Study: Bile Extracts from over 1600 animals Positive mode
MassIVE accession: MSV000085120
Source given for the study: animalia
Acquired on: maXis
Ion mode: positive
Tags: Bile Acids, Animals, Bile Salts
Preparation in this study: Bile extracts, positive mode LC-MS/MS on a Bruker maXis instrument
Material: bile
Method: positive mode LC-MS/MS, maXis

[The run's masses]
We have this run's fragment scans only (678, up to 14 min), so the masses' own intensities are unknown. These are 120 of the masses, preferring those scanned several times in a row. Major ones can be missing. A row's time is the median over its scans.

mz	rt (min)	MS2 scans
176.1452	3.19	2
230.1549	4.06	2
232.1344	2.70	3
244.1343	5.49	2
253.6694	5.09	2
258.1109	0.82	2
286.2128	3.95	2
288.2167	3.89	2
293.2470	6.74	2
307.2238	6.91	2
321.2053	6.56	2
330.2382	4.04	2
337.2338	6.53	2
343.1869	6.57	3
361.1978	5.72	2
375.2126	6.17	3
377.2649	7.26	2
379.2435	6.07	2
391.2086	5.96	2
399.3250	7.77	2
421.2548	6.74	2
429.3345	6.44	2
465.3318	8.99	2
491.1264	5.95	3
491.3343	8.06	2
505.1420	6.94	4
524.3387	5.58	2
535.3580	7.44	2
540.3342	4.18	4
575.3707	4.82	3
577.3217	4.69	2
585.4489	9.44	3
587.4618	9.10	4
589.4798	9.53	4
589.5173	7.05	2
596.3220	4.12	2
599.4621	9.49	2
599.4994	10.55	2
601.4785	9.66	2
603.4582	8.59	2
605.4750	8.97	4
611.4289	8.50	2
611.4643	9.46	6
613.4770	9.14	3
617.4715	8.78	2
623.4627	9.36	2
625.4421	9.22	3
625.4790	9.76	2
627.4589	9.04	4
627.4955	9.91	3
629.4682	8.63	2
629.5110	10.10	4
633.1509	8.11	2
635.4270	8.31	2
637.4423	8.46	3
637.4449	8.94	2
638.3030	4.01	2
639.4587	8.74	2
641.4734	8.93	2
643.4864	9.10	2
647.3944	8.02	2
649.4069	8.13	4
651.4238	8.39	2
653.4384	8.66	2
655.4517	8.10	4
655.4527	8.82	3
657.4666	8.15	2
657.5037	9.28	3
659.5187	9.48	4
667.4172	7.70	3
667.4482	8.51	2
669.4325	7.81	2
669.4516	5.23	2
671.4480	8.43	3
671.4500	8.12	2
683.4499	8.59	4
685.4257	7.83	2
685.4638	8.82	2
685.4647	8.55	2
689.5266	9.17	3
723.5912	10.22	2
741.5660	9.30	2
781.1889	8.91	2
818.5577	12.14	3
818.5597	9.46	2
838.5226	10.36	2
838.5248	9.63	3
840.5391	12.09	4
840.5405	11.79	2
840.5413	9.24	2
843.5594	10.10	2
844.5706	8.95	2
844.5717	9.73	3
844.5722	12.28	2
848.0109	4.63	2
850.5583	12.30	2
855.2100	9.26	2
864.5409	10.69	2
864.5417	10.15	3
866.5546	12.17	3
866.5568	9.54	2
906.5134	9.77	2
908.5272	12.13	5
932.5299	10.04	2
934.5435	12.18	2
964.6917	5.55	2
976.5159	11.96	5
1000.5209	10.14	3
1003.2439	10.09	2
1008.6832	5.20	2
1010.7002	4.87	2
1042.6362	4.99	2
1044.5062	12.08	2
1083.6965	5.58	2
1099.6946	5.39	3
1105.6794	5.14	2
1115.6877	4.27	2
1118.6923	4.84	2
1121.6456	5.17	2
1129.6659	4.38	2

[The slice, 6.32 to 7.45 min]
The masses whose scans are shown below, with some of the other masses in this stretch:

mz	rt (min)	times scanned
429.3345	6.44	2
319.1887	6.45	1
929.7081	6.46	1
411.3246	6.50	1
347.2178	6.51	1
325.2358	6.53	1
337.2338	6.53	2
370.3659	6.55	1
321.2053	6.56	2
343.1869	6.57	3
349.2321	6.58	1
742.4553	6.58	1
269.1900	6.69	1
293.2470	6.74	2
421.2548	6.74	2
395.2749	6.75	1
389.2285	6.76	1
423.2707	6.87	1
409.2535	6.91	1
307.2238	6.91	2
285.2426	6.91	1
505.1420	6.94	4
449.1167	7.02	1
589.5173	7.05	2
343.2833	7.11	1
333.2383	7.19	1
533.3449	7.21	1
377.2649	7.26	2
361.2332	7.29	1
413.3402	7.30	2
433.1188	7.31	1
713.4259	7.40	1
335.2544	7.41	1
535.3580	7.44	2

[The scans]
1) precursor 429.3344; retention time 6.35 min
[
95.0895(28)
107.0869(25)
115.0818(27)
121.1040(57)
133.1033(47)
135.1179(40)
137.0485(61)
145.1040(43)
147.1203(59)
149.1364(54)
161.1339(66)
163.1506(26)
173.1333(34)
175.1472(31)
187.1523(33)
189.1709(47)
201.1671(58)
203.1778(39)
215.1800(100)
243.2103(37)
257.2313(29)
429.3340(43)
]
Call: The ion is C28H45O3+. This scan alone may not settle the call. Much of the strong signal is not assigned to this ion.

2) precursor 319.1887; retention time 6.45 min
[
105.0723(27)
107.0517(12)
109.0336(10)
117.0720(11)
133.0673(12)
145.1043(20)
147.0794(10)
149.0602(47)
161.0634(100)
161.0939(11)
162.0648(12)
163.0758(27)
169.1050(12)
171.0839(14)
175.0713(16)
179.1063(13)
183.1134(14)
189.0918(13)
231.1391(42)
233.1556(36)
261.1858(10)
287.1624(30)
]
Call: C19H27O4+; most likely C19H26O4 as [M+H]+. No structure assigned. Much of the strong signal is not assigned to this ion.

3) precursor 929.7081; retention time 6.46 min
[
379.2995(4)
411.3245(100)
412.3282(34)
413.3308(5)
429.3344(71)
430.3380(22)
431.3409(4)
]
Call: Tentative composition C56H97O10+. (p = 0.75). Likely class: Steroids and steroid derivatives.
Annotated peaks: m/z 429.3344 C28H45O3+ | m/z 411.3245 C28H43O2+
Chance of each structure for C28H48O5 [2M+H]+: COC(=O)C(C)CCCC(C)C1CCC2C3C(O)CC4CC(O)CCC4(C)C3CC(O)C12C, p=0.14 | something else, p=0.86

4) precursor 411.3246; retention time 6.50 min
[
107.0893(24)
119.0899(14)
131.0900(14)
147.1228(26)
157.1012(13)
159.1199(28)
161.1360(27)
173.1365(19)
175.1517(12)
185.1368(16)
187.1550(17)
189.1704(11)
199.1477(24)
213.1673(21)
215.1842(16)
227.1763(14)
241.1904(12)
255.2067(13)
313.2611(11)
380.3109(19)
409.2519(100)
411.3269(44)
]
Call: Tentative composition C23H43N2O4+. This scan alone may not settle the call. Much of the strong signal is not assigned to this ion.

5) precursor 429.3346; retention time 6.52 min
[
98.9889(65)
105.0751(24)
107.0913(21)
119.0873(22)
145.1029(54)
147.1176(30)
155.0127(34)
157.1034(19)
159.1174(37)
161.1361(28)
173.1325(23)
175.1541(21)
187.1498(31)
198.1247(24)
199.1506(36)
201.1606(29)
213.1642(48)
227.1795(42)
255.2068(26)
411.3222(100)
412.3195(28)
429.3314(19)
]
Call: The ion is C28H45O3+. Much of the strong signal is not assigned to this ion.

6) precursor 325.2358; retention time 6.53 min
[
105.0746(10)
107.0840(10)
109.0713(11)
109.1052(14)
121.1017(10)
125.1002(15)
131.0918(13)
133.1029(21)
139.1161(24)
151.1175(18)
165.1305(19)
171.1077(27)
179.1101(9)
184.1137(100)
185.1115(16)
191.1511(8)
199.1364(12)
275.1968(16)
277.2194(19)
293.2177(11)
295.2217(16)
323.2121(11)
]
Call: Tentative composition C19H33O4+. This ion alone may not settle the call. Much of the strong signal is not assigned to this ion.

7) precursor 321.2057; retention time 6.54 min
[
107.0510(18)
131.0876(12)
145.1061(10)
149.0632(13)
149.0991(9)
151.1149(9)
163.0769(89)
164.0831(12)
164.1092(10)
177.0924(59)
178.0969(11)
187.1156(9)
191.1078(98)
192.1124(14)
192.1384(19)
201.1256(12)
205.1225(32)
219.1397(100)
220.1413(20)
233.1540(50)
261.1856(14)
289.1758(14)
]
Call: C19H29O4+; most likely C19H28O4 as [M+H]+. No structure assigned. (p = 0.83).
Annotated peaks: m/z 261.1856 C17H25O2+ loss of C2H4O2 | m/z 233.1540 C15H21O2+ loss of C4H8O2 | m/z 219.1397 C14H19O2+ | m/z 205.1225 C13H17O2+ | m/z 201.1256 C14H17O+ | m/z 191.1078 C12H15O2+ | m/z 177.0924 C11H13O2+

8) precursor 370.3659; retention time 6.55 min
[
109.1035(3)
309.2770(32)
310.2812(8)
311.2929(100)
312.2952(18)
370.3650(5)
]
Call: The ion is C23H48NO2+. (p = 0.97).
Annotated peaks: m/z 370.3650 precursor | m/z 311.2929 C20H39O2+ loss of C3H9N

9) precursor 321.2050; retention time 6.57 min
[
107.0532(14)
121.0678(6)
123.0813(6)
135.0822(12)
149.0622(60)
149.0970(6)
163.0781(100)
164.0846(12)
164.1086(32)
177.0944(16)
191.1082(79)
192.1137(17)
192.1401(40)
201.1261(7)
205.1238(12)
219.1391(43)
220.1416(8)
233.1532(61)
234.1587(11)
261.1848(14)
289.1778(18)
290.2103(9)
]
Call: C19H29O4+; most likely C19H28O4 as [M+H]+. No structure assigned. Much of the strong signal is not assigned to this ion.

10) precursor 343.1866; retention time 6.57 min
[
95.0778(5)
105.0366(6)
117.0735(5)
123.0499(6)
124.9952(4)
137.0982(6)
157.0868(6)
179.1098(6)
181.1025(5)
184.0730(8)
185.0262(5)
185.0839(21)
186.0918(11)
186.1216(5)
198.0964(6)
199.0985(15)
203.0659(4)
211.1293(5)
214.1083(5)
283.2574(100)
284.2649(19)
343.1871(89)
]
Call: Elutes with scan 7, and the two masses fit one molecule, C19H28O4, as [M+H]+ there and [M+Na]+ here. So this ion is probably C19H28NaO4+.

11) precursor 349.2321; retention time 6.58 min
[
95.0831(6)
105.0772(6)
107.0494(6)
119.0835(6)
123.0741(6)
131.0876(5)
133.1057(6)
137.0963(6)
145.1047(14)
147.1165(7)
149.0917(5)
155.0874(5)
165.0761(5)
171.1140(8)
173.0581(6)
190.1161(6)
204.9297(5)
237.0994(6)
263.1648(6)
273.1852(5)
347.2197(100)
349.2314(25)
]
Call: Tentative composition C19H34NaO4+. This ion alone may not settle the call.

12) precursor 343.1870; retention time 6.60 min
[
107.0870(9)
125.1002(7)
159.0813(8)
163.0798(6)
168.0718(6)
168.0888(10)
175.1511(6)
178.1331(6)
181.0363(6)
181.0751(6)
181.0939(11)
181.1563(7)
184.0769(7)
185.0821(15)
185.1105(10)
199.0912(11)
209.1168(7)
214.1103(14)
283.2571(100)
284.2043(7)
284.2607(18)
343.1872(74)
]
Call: Elutes with scan 7, and the two masses fit one molecule, C19H28O4, as [M+H]+ there and [M+Na]+ here. So this ion is probably C19H28NaO4+.

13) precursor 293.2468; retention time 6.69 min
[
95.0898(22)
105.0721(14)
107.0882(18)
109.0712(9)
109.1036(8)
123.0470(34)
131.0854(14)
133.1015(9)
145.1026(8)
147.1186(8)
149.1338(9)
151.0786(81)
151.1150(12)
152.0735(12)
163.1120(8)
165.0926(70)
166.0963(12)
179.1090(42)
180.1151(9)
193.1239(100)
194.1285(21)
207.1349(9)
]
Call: C19H33O2+; most likely C19H32O2 as [M+H]+. No structure assigned. Much of the strong signal is not assigned to this ion.

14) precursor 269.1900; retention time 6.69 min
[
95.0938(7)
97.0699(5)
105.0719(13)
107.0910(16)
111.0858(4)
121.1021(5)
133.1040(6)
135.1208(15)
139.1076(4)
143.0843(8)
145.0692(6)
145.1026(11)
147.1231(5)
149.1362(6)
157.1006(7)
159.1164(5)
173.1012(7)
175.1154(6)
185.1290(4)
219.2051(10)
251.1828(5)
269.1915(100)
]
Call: By mass alone: 147.1231 C5H15N4O+, 121.1021 C9H13+. No confident formula. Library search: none.

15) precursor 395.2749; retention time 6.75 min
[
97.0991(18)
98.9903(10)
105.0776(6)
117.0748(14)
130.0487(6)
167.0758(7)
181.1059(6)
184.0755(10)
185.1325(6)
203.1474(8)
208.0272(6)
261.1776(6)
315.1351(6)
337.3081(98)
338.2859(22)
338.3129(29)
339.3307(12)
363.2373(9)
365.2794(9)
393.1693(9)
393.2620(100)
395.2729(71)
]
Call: No confident formula. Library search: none.

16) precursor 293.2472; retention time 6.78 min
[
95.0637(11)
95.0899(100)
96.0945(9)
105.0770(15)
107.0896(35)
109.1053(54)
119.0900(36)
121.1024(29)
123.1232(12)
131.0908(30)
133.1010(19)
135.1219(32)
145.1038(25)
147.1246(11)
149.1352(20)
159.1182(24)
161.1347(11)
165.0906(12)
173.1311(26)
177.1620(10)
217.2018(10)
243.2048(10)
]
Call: The ion is C19H33O2+. Much of the strong signal is not assigned to this ion.

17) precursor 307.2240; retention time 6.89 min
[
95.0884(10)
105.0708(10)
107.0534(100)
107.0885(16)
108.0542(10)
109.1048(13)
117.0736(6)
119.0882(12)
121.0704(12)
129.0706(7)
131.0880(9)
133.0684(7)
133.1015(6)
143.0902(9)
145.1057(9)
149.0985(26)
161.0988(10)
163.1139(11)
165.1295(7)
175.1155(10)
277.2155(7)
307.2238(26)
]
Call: No confident formula. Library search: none.

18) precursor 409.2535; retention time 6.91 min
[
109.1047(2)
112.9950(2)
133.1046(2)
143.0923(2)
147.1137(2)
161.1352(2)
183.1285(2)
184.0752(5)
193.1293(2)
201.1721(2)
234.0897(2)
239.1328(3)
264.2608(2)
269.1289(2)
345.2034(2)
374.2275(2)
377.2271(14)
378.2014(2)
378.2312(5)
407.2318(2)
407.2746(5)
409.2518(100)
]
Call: Neutral losses: CH4O to 377.2271. No confident formula. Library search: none.

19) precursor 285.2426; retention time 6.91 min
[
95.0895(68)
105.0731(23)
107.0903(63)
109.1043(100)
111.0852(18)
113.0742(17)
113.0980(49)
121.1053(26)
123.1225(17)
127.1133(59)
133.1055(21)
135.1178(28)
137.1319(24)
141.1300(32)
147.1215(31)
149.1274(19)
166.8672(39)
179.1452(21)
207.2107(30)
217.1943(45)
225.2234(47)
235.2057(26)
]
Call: Tentative composition C17H33O3+. This scan alone may not settle the call. Much of the strong signal is not assigned to this ion.

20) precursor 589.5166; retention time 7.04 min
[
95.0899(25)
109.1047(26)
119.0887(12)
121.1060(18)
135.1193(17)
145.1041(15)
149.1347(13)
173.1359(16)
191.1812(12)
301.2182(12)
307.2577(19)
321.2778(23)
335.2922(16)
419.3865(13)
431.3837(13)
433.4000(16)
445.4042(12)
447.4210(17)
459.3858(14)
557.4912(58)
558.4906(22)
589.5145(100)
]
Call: Tentative composition C38H69O4+. This scan alone may not settle the call.

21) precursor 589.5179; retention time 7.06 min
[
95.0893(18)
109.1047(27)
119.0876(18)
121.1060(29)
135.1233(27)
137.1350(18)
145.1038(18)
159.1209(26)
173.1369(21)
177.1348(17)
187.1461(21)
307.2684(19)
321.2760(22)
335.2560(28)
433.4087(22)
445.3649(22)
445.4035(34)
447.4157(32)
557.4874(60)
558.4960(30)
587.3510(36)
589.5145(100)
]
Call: Tentative composition C38H69O4+.

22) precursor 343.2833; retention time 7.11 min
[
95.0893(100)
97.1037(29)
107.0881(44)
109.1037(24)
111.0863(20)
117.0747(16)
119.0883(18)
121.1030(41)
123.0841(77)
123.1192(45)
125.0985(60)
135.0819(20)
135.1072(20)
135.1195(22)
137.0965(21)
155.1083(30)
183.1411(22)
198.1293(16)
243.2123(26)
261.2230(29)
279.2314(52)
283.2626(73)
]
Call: The ion is C20H39O4+. Much of the strong signal is not assigned to this ion.

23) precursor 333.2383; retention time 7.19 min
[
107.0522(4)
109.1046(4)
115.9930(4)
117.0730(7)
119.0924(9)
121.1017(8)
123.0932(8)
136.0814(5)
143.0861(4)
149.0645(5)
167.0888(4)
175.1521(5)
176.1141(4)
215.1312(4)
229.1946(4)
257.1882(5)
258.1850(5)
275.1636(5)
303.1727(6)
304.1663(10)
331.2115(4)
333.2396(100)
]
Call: The ion is C19H34NaO3+. This ion alone may not settle the call.

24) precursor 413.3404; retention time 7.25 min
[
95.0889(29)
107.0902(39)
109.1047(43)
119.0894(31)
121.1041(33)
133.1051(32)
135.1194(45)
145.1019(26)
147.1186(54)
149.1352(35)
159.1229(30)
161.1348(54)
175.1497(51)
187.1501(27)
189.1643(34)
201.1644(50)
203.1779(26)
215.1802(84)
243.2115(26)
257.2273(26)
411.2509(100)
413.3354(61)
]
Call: By mass alone: 145.1019 C11H13+. No confident formula. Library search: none.

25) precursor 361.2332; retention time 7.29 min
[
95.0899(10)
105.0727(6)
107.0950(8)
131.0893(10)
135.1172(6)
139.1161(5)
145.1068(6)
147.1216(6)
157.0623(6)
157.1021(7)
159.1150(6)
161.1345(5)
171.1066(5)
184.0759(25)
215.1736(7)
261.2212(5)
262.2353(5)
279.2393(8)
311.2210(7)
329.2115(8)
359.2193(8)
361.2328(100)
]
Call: Neutral losses: C6H10O4 to 215.1736. By mass alone: 145.1068 C5H13N4O+, 135.1172 C10H15+. No confident formula. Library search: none.

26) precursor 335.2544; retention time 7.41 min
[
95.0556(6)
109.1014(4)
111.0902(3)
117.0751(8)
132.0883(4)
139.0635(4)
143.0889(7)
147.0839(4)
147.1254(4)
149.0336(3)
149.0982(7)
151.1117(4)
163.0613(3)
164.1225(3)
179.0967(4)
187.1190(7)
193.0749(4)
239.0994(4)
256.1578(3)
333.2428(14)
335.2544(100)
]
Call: By mass alone: 147.1254 C5H15N4O+, 109.1014 C8H13+. No confident formula. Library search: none.

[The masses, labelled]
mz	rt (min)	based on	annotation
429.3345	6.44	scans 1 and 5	probably C28H45O3+ (the spectrum may be mixed)
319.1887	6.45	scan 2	probably C19H26O4 [M+H]+ (the spectrum may be mixed)
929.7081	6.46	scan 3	tentatively C56H97O10+
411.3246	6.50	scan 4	tentatively C23H43N2O4+ (the spectrum may be mixed)
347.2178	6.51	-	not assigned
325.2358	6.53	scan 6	tentatively C19H33O4+ (the spectrum may be mixed)
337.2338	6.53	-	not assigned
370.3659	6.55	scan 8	C23H48NO2+
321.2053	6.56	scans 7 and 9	probably C19H28O4 [M+H]+
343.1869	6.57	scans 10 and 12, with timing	probably [M+Na]+ of the molecule that gives 321.2053 (C19H28O4)
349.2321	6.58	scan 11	tentatively C19H34NaO4+
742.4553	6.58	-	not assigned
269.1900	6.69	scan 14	not assigned
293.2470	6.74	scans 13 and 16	probably C19H32O2 [M+H]+ (the spectrum may be mixed)
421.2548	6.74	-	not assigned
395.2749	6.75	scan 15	not assigned
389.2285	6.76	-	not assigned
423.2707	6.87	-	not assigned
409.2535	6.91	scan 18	not assigned
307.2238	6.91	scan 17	not assigned
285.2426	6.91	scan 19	tentatively C17H33O3+ (the spectrum may be mixed)
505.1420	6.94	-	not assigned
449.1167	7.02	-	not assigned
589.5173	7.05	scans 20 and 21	tentatively C38H69O4+
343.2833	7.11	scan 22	probably C20H39O4+ (the spectrum may be mixed)
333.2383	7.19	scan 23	probably C19H34NaO3+
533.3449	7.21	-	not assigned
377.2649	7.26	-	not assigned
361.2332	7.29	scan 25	not assigned
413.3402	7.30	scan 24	not assigned
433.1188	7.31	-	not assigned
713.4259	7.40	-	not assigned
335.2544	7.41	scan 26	not assigned
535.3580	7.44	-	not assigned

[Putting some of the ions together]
- At 6.56 min, 2 masses probably come from one molecule, C19H28O4: 321.2053 [M+H]+ and 343.1869 [M+Na]+.